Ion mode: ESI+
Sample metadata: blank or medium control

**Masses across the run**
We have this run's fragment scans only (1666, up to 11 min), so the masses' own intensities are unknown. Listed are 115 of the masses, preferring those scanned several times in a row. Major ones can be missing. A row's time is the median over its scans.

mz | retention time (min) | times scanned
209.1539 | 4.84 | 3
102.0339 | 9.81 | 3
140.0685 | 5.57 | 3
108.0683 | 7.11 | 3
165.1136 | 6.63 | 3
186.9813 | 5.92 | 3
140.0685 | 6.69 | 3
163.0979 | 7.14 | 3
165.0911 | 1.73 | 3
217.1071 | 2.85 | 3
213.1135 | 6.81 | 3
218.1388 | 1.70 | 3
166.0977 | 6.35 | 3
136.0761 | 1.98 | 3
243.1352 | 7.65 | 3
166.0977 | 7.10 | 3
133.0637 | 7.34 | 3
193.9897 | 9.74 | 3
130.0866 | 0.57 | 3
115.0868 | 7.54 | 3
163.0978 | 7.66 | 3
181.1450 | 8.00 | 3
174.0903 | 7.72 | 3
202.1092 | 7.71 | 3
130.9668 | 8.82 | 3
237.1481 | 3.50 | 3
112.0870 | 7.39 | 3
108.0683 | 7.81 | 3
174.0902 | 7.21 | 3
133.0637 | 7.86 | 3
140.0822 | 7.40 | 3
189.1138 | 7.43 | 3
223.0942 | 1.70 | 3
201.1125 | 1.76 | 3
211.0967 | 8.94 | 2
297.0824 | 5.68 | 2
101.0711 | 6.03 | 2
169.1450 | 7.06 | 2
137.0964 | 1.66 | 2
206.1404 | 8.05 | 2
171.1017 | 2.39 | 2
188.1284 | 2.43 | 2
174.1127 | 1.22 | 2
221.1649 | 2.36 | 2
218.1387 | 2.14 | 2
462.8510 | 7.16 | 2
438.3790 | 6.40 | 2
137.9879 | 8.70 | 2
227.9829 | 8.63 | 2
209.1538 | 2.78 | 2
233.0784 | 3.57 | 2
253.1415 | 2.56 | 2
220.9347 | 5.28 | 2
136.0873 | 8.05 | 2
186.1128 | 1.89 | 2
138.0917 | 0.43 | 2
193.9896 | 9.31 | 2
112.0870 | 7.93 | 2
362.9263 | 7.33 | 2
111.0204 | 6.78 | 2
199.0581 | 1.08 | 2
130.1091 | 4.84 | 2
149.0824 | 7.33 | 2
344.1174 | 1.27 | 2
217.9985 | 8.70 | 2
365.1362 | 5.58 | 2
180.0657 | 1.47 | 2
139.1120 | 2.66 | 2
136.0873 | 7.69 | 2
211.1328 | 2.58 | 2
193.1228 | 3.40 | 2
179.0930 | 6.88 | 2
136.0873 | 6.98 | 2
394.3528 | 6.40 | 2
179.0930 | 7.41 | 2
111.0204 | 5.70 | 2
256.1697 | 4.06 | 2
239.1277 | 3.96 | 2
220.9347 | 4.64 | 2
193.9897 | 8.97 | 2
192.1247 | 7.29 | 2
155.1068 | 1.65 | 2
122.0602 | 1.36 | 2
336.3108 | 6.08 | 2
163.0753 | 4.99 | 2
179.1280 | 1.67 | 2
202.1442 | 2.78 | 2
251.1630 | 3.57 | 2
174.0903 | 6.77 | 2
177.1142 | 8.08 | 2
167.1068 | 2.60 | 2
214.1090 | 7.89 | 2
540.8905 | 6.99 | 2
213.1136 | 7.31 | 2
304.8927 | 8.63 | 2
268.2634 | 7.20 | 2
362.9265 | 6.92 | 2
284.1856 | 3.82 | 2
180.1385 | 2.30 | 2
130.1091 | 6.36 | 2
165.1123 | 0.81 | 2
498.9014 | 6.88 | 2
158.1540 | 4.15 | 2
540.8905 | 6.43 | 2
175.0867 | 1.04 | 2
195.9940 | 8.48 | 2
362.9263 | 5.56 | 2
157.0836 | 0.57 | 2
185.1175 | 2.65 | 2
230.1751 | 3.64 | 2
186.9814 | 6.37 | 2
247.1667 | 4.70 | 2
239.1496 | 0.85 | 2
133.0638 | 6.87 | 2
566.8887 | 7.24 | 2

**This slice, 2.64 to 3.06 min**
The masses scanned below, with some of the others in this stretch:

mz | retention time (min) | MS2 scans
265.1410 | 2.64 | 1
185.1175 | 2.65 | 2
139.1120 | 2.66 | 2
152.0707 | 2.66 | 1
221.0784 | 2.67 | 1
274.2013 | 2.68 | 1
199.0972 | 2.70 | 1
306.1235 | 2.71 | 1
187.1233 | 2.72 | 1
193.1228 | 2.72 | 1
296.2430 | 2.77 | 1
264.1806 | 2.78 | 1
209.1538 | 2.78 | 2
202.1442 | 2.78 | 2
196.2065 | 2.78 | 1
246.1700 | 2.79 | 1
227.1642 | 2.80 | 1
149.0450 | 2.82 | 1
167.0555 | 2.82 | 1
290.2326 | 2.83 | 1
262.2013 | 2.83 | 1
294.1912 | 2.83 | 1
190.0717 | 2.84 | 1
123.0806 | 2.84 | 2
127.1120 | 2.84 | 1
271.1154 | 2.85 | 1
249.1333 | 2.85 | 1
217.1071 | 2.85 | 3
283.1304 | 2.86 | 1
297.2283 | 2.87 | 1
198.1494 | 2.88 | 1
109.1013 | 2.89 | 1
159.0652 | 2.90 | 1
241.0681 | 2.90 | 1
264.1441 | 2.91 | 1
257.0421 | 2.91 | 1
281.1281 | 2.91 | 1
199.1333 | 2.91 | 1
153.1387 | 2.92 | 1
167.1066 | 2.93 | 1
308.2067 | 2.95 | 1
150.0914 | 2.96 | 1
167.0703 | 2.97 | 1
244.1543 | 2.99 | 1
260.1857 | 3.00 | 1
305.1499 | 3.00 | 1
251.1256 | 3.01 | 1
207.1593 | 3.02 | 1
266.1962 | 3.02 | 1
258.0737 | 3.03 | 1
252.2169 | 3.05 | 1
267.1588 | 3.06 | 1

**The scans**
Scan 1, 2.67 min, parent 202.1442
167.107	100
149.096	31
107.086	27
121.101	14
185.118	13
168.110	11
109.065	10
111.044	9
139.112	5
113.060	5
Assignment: C10H20NO3+; most likely C10H16O3 as [M+NH4]+. No structure assigned. Confidence 0.98.
Structure candidates for C10H16O3 [M+NH4]+, most likely first:
- 17% CC(=O)CCCCC1CCC(=O)O1 (in silico)
- 3% CC(=O)CCC1CC(=O)OC1(C)C
- 3% 6,6-dimethyl-5-(2-oxopropyl)oxan-2-one, CC(=O)CC1CCC(=O)OC1(C)C
- 77% other
Peaks:
- 185.118 C10H17O3+ (loss of NH3)
- 167.107 C10H15O2+ (loss of H2O + NH3)
- 149.096 C10H13O+ (loss of 2 H2O + NH3)
- 139.112 C9H15O+ (loss of CH5NO2)
- 121.101 C9H13+
- 113.060 C6H9O2+ (loss of C4H11NO)
- 111.044 C6H7O2+
- 109.065 C7H9O+
- 107.086 C8H11+

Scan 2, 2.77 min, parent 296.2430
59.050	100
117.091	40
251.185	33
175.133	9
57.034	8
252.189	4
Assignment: Ion formula probably C14H34NO5+. Confidence 0.71.
Structure candidates for C14H30O5 [M+NH4]+, most likely first:
- 27% CCOCC(C)OCC(C)OCC(C)OCC(C)O
- 8% 2-[2-[2-(2-ethoxypropoxy)propoxy]propoxy]propan-1-ol, CCOC(C)COC(C)COC(C)COC(C)CO
- 3% CCOCCCOCCCOCCCOCCCO (in silico)
- 62% other
Peaks:
- 251.185 C12H27O5+ (loss of C2H7N)
- 117.091 C6H13O2+
- 59.050 C3H7O+
- 57.034 C3H5O+

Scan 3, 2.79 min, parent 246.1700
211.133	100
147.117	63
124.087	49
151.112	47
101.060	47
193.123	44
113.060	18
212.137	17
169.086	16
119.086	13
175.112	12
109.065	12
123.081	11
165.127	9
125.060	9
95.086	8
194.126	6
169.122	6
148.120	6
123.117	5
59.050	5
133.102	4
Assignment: C12H24NO4+; most likely C12H20O4 as [M+NH4]+. No structure assigned. Confidence 0.96.
Peaks:
- 211.133 C12H19O3+ (loss of H2O + NH3)
- 193.123 C12H17O2+ (loss of 2 H2O + NH3)
- 175.112 C12H15O+
- 169.122 C10H17O2+ (loss of C2H7NO2)
- 169.086 C9H13O3+
- 165.127 C11H17O+
- 151.112 C10H15O+
- 147.117 C11H15+
- 133.102 C10H13+
- 125.060 C7H9O2+
- 123.117 C9H15+ (loss of C3H9NO4)
- 123.081 C8H11O+
- 119.086 C9H11+
- 113.060 C6H9O2+ (loss of C6H15NO2)
- 109.065 C7H9O+
- 101.060 C5H9O2+ (loss of C7H15NO2)
- 95.086 C7H11+ (loss of C5H13NO4)
- 59.050 C3H7O+ (loss of C9H17NO3)

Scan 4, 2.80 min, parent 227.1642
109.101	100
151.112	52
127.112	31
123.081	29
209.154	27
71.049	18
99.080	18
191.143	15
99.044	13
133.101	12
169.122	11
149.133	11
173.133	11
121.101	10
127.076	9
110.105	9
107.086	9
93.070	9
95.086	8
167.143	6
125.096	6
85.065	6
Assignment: Composition C13H23O3+; not identified further. Confidence 1.00.
Peaks:
- 209.154 C13H21O2+ (loss of H2O)
- 191.143 C13H19O+ (loss of 2 H2O)
- 173.133 C13H17+ (loss of 3 H2O)
- 169.122 C10H17O2+ (loss of C3H6O)
- 167.143 C11H19O+ (loss of C2H4O2)
- 151.112 C10H15O+ (loss of C3H8O2)
- 149.133 C11H17+ (loss of C2H6O3)
- 133.101 C10H13+
- 127.112 C8H15O+ (loss of C5H8O2)
- 127.076 C7H11O2+ (loss of C6H12O)
- 125.096 C8H13O+ (loss of C5H10O2)
- 123.081 C8H11O+ (loss of C5H12O2)
- 121.101 C9H13+ (loss of C4H10O3)
- 109.101 C8H13+ (loss of C5H10O3)
- 107.086 C8H11+ (loss of C5H12O3)
- 99.080 C6H11O+ (loss of C7H12O2)
- 99.044 C5H7O2+ (loss of C8H16O)
- 95.086 C7H11+ (loss of C6H12O3)
- 93.070 C7H9+ (loss of C6H14O3)
- 85.065 C5H9O+ (loss of C8H14O2)
- 71.049 C4H7O+ (loss of C9H16O2)

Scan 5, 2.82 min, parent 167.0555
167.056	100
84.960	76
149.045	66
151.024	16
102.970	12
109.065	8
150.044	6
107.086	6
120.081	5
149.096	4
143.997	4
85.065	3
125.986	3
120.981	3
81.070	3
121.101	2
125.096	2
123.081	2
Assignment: Ion formula probably C5H11O6+. This spectrum alone may not be enough to confirm it.

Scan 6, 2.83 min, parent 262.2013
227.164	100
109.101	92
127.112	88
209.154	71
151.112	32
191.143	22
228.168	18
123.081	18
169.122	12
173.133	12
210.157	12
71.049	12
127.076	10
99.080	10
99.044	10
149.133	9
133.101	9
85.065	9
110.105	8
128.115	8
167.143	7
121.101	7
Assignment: C13H28NO4+; most likely C13H24O4 as [M+NH4]+. No structure assigned. Confidence 0.99.
Structure candidates for C13H24O4 [M+NH4]+, most likely first:
- 11% CC(=O)CCC(O)C1(C)CCC(C(C)(C)O)O1
- 89% other
Peaks:
- 227.164 C13H23O3+ (loss of H2O + NH3)
- 209.154 C13H21O2+ (loss of 2 H2O + NH3)
- 191.143 C13H19O+
- 173.133 C13H17+
- 169.122 C10H17O2+
- 167.143 C11H19O+
- 151.112 C10H15O+
- 149.133 C11H17+
- 133.101 C10H13+
- 127.112 C8H15O+ (loss of C5H13NO3)
- 127.076 C7H11O2+
- 123.081 C8H11O+
- 121.101 C9H13+
- 109.101 C8H13+
- 99.080 C6H11O+ (loss of C7H17NO3)
- 99.044 C5H7O2+
- 85.065 C5H9O+ (loss of C8H19NO3)
- 71.049 C4H7O+ (loss of C9H21NO3)

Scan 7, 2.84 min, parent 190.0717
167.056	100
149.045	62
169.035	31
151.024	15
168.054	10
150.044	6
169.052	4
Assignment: Likely siloxane background ion. Confidence 0.95.

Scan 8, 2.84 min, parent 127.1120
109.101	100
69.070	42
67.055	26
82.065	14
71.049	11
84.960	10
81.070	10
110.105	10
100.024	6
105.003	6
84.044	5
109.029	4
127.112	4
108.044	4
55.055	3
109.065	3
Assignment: Composition C8H15O+; not identified further. Confidence 1.00.
Structure candidates for C8H14O [M+H]+, most likely first:
- 17% sulcatone, CC(=O)CCC=C(C)C
- 5% 5-Octen-2-one, CCC=CCCC(C)=O
- 5% 5-Methyl-5-hepten-2-one, CC=C(C)CCC(C)=O
- 73% other
Peaks:
- 127.112 precursor
- 109.101 C8H13+ (loss of H2O)
- 81.070 C6H9+ (loss of C2H6O)
- 71.049 C4H7O+ (loss of C4H8)
- 69.070 C5H9+ (loss of C3H6O)
- 67.055 C5H7+ (loss of C3H8O)

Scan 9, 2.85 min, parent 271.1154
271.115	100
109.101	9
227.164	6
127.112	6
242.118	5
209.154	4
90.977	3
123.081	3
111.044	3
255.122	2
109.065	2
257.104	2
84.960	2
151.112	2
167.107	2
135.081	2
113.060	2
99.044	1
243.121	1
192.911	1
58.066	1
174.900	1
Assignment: C11H20NaO6+; most likely C11H20O6 as [M+Na]+. No structure assigned. This ion alone may not settle the call. Confidence 0.93.
Peaks:
- 271.115 precursor
- 167.107 C10H15O2+
- 151.112 C10H15O+
- 135.081 C9H11O+
- 127.112 C8H15O+ (loss of C3H5NaO5)
- 123.081 C8H11O+
- 113.060 C6H9O2+ (loss of C5H11NaO4)
- 111.044 C6H7O2+
- 109.101 C8H13+ (loss of C3H7NaO6)
- 109.065 C7H9O+
- 99.044 C5H7O2+ (loss of C6H13NaO4)

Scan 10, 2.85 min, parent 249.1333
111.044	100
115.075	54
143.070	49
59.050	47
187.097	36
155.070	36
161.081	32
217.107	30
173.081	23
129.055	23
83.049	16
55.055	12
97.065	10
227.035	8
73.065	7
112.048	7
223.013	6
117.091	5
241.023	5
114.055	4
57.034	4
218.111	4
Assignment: Comes out with scan 9, and the two masses fit one molecule, C11H20O6, as [M+Na]+ there and [M+H]+ here. That would make the ion C11H21O6+.
Structure candidates for C11H20O6 [M+H]+, most likely first:
- 13% 6-O-[2-(2-hydroxyethoxy)ethyl] 1-O-methyl hexanedioate, COC(=O)CCCCC(=O)OCCOCCO (in silico)
- 4% O=C(O)CCCCCC(=O)OCCOCCO (in silico)
- 83% other
Peaks:
- 217.107 C10H17O5+ (loss of CH4O)
- 187.097 C9H15O4+ (loss of C2H6O2)
- 173.081 C8H13O4+ (loss of C3H8O2)
- 161.081 C7H13O4+ (loss of C4H8O2)
- 155.070 C8H11O3+
- 143.070 C7H11O3+ (loss of C4H10O3)
- 129.055 C6H9O3+ (loss of C5H12O3)
- 117.091 C6H13O2+ (loss of C5H8O4)
- 115.075 C6H11O2+ (loss of C5H10O4)
- 111.044 C6H7O2+
- 97.065 C6H9O+ (loss of C5H12O5)
- 83.049 C5H7O+ (loss of C6H14O5)
- 73.065 C4H9O+ (loss of C7H12O5)
- 59.050 C3H7O+ (loss of C8H14O5)
- 55.055 C4H7+ (loss of C7H14O6)

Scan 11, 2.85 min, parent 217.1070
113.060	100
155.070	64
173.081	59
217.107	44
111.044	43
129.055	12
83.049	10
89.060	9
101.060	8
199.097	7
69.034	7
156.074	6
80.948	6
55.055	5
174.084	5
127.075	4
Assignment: Composition C10H17O5+; not identified further. May be an in-source fragment. Confidence 0.99.
Peaks:
- 217.107 precursor
- 199.097 C10H15O4+ (loss of H2O)
- 173.081 C8H13O4+ (loss of C2H4O)
- 155.070 C8H11O3+ (loss of C2H6O2)
- 129.055 C6H9O3+ (loss of C4H8O2)
- 127.075 C7H11O2+ (loss of C3H6O3)
- 113.060 C6H9O2+ (loss of C4H8O3)
- 111.044 C6H7O2+ (loss of C4H10O3)
- 101.060 C5H9O2+ (loss of C5H8O3)
- 89.060 C4H9O2+ (loss of C6H8O3)
- 83.049 C5H7O+ (loss of C5H10O4)
- 69.034 C4H5O+ (loss of C6H12O4)
- 55.055 C4H7+ (loss of C6H10O5)

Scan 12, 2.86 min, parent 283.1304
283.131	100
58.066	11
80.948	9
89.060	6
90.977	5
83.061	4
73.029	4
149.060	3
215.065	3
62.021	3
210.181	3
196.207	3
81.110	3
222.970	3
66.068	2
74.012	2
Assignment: Comes out with scan 6, and the two masses fit one molecule, C13H24O4, as [M+NH4]+ there and [M+K]+ here. The ion is then C13H24KO4+.

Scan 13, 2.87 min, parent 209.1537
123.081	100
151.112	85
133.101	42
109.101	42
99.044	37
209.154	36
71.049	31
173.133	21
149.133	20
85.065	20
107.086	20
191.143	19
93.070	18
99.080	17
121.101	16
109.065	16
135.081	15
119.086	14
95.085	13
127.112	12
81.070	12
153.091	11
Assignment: Appears at about the same time as scan 6, and the two masses fit one molecule, C13H24O4, as [M+NH4]+ there and [M+H-2H2O]+ here. The ion is then C13H21O2+.
Peaks:
- 209.154 precursor
- 191.143 C13H19O+ (loss of H2O)
- 173.133 C13H17+ (loss of 2 H2O)
- 153.091 C9H13O2+ (loss of C4H8)
- 151.112 C10H15O+ (loss of C3H6O)
- 149.133 C11H17+ (loss of C2H4O2)
- 135.081 C9H11O+ (loss of C4H10O)
- 133.101 C10H13+ (loss of C3H8O2)
- 127.112 C8H15O+ (loss of C5H6O)
- 123.081 C8H11O+ (loss of C5H10O)
- 121.101 C9H13+ (loss of C4H8O2)
- 119.086 C9H11+ (loss of C4H10O2)
- 109.101 C8H13+ (loss of C5H8O2)
- 109.065 C7H9O+ (loss of C6H12O)
- 107.086 C8H11+ (loss of C5H10O2)
- 99.080 C6H11O+ (loss of C7H10O)
- 99.044 C5H7O2+ (loss of C8H14)
- 95.085 C7H11+ (loss of C6H10O2)
- 93.070 C7H9+ (loss of C6H12O2)
- 85.065 C5H9O+ (loss of C8H12O)
- 81.070 C6H9+ (loss of C7H12O2)
- 71.049 C4H7O+ (loss of C9H14O)

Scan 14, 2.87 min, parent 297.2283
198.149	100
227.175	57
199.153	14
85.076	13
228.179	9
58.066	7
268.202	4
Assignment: Tentative formulas, best first: C15H29N4O2+ 0.52. Top candidate: [M+H]+ of C15H28N4O2. Assuming C15H29N4O2+: peaks explained: 268.202 C14H26N3O2+, 227.175 C12H23N2O2+, 198.149 C11H20NO2+, 85.076 C4H9N2+, 58.066 C3H8N+. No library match.

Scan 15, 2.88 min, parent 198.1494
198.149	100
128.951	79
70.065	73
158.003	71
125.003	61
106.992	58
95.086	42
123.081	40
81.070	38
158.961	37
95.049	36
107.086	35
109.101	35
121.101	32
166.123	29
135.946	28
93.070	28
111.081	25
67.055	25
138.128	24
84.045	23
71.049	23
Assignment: Ion formula probably C11H20NO2+. This ion alone may not settle the call. Confidence 0.81.
Peaks:
- 198.149 precursor
- 166.123 C10H16NO+ (loss of CH4O)
- 138.128 C9H16N+ (loss of C2H4O2)
- 123.081 C8H11O+ (loss of C3H9NO)
- 121.101 C9H13+ (loss of C2H7NO2)
- 111.081 C7H11O+ (loss of C4H9NO)
- 109.101 C8H13+ (loss of C3H7NO2)
- 107.086 C8H11+ (loss of C3H9NO2)
- 95.086 C7H11+ (loss of C4H9NO2)
- 95.049 C6H7O+ (loss of C5H13NO)
- 93.070 C7H9+ (loss of C4H11NO2)
- 84.045 C4H6NO+ (loss of C7H14O)
- 81.070 C6H9+ (loss of C5H11NO2)
- 71.049 C4H7O+ (loss of C7H13NO)
- 70.065 C4H8N+ (loss of C7H12O2)
- 67.055 C5H7+ (loss of C6H13NO2)

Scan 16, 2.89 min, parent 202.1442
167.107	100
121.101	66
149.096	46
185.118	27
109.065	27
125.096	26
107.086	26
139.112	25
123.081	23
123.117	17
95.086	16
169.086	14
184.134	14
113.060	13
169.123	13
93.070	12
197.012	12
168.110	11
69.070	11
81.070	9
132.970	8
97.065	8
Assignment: Composition C10H20NO3+; not identified further. Confidence 1.00.
Peaks:
- 185.118 C10H17O3+ (loss of NH3)
- 184.134 C10H18NO2+ (loss of H2O)
- 167.107 C10H15O2+ (loss of H2O + NH3)
- 149.096 C10H13O+ (loss of 2 H2O + NH3)
- 139.112 C9H15O+ (loss of CH5NO2)
- 125.096 C8H13O+ (loss of C2H7NO2)
- 123.117 C9H15+ (loss of CH5NO3)
- 123.081 C8H11O+
- 121.101 C9H13+
- 113.060 C6H9O2+ (loss of C4H11NO)
- 109.065 C7H9O+
- 107.086 C8H11+
- 97.065 C6H9O+ (loss of C4H11NO2)
- 95.086 C7H11+ (loss of C3H9NO3)
- 93.070 C7H9+
- 81.070 C6H9+ (loss of C4H11NO3)
- 69.070 C5H9+ (loss of C5H11NO3)

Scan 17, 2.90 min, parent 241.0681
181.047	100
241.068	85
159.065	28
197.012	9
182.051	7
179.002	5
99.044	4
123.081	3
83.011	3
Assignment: Likely triacetin, CC(=O)OCC(COC(C)=O)OC(C)=O (C9H14O6, [M+Na]+). Confidence 0.88. Class: Glycerolipids.
Structure candidates for C9H14O6 [M+Na]+, most likely first:
- 88% triacetin, CC(=O)OCC(COC(C)=O)OC(C)=O
- 12% other
Peaks:
- 241.068 precursor
- 181.047 C7H10NaO4+ (loss of C2H4O2)
- 159.065 C7H11O4+ (loss of C2H3NaO2)
- 99.044 C5H7O2+ (loss of C4H7NaO4)

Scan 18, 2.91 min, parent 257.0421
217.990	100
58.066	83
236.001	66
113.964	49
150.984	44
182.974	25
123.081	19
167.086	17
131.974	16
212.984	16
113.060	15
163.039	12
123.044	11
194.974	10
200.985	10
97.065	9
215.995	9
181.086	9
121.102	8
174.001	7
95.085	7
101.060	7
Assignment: Elutes with scan 17, and the two masses fit one molecule, C9H14O6, as [M+Na]+ there and [M+K]+ here. Going by this scan only: By mass alone: 123.044 C7H7O2+, 58.066 C3H8N+. No confident formula. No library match.

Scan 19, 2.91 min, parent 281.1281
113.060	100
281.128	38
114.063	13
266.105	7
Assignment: Tentative formulas, best first: C17H17N2O2+ 0.86. Top candidate: [M+H]+ of C17H16N2O2. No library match.

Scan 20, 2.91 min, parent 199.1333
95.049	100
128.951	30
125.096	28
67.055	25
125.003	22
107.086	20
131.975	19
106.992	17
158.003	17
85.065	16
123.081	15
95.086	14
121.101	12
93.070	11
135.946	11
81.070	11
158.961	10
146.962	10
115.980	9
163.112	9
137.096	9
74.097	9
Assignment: Ion formula probably C11H19O3+. Confidence 0.52.
Peaks:
- 163.112 C11H15O+ (loss of 2 H2O)
- 137.096 C9H13O+ (loss of C2H6O2)
- 125.096 C8H13O+ (loss of C3H6O2)
- 123.081 C8H11O+ (loss of C3H8O2)
- 121.101 C9H13+ (loss of C2H6O3)
- 107.086 C8H11+ (loss of C3H8O3)
- 95.086 C7H11+ (loss of C4H8O3)
- 95.049 C6H7O+ (loss of C5H12O2)
- 93.070 C7H9+ (loss of C4H10O3)
- 85.065 C5H9O+ (loss of C6H10O2)
- 81.070 C6H9+ (loss of C5H10O3)
- 67.055 C5H7+ (loss of C6H12O3)

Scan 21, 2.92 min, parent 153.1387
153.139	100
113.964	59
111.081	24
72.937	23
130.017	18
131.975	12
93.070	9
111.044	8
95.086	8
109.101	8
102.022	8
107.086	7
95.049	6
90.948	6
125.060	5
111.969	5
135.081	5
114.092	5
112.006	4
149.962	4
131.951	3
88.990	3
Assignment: Ion formula probably C9H17N2+. This ion alone may not settle the call. Some main peaks are unassigned, so the spectrum may be mixed.

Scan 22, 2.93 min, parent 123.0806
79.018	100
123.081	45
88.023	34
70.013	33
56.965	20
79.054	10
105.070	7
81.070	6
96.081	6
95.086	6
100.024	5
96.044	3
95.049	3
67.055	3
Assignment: C8H11O+; most likely C8H10O as [M+H]+. No structure assigned. Confidence 0.98.
Peaks:
- 123.081 precursor
- 105.070 C8H9+ (loss of H2O)
- 95.086 C7H11+ (loss of CO)
- 81.070 C6H9+ (loss of C2H2O)
- 79.054 C6H7+ (loss of C2H4O)
- 79.018 C5H3O+ (loss of C3H8)

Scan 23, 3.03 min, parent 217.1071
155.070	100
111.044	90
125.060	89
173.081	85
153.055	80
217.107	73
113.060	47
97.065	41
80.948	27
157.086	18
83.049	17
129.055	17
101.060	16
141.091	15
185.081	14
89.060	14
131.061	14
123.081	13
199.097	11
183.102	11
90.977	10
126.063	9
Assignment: Ion formula probably C10H17O5+. Confidence 0.69.
Peaks:
- 217.107 precursor
- 199.097 C10H15O4+ (loss of H2O)
- 185.081 C9H13O4+ (loss of CH4O)
- 173.081 C8H13O4+ (loss of C2H4O)
- 157.086 C8H13O3+ (loss of C2H4O2)
- 155.070 C8H11O3+ (loss of C2H6O2)
- 153.055 C8H9O3+
- 141.091 C8H13O2+ (loss of C2H4O3)
- 129.055 C6H9O3+ (loss of C4H8O2)
- 125.060 C7H9O2+ (loss of C3H8O3)
- 123.081 C8H11O+ (loss of C2H6O4)
- 113.060 C6H9O2+ (loss of C4H8O3)
- 111.044 C6H7O2+ (loss of C4H10O3)
- 101.060 C5H9O2+ (loss of C5H8O3)
- 97.065 C6H9O+ (loss of C4H8O4)
- 89.060 C4H9O2+ (loss of C6H8O3)
- 83.049 C5H7O+ (loss of C5H10O4)

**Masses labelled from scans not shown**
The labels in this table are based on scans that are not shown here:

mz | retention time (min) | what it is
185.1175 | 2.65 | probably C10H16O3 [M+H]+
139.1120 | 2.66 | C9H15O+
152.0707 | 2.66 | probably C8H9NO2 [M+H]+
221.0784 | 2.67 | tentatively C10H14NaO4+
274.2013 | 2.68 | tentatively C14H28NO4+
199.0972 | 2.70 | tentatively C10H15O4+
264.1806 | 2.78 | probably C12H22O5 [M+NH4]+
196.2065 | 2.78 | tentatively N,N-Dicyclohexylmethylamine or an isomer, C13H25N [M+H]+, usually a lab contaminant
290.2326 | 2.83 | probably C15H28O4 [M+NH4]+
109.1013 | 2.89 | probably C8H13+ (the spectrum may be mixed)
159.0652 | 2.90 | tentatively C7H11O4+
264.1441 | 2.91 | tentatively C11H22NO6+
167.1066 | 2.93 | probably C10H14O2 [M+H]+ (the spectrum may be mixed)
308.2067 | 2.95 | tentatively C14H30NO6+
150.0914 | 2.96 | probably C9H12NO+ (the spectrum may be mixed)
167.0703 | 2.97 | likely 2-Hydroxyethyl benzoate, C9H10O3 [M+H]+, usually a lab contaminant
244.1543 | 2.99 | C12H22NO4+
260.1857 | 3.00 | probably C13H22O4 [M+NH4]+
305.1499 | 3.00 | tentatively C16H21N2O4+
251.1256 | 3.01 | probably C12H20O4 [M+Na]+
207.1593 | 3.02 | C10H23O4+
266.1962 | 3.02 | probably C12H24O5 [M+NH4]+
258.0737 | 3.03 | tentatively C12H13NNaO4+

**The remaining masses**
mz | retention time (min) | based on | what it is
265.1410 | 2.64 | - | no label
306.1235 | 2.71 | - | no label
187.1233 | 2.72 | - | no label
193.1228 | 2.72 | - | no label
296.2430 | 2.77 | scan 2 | tentatively C14H34NO5+
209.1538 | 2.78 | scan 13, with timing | probably [M+H-2H2O]+ of the molecule that gives 262.2013 (C13H24O4)
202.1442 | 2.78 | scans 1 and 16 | probably C10H16O3 [M+NH4]+
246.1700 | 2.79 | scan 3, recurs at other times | probably C12H20O4 [M+NH4]+ (perhaps background, or a peak's tail)
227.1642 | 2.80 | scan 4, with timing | probably [M+H-H2O]+ of the molecule that gives 262.2013 (C13H24O4)
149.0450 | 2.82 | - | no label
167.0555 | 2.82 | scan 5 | tentatively C5H11O6+
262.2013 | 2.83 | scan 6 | probably C13H24O4 [M+NH4]+
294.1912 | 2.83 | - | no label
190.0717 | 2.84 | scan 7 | probably a siloxane background ion
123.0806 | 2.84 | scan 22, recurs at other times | probably C8H10O [M+H]+ (perhaps background, or a peak's tail)
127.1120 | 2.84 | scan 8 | C8H15O+
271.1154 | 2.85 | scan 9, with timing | probably [M+Na]+ of the molecule that gives 249.1333 (C11H20O6)
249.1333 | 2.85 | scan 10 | probably C11H20O6 [M+H]+
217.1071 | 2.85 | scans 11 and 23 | C10H17O5+
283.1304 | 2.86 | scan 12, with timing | probably [M+K]+ of the molecule that gives 262.2013 (C13H24O4)
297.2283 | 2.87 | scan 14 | no label
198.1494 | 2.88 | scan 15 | tentatively C11H20NO2+
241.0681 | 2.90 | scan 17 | likely triacetin, C9H14O6 [M+Na]+
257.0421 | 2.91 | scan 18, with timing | probably [M+K]+ of the molecule that gives 241.0681 (likely triacetin)
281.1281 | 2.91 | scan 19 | no label
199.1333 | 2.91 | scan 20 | tentatively C11H19O3+
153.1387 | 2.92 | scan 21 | tentatively C9H17N2+ (the spectrum may be mixed)
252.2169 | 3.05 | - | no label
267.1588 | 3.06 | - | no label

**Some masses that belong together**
- At 2.83 min, 4 masses probably come from one molecule, C13H24O4: 262.2013 [M+NH4]+, 283.1304 [M+K]+, 227.1642 [M+H-H2O]+ and 209.1538 [M+H-2H2O]+.
- At 2.85 min, 2 masses probably come from one molecule, C11H20O6: 249.1333 [M+H]+ and 271.1154 [M+Na]+.
- At 2.90 min, 2 masses probably come from one molecule, likely triacetin (C9H14O6): 241.0681 [M+Na]+ and 257.0421 [M+K]+.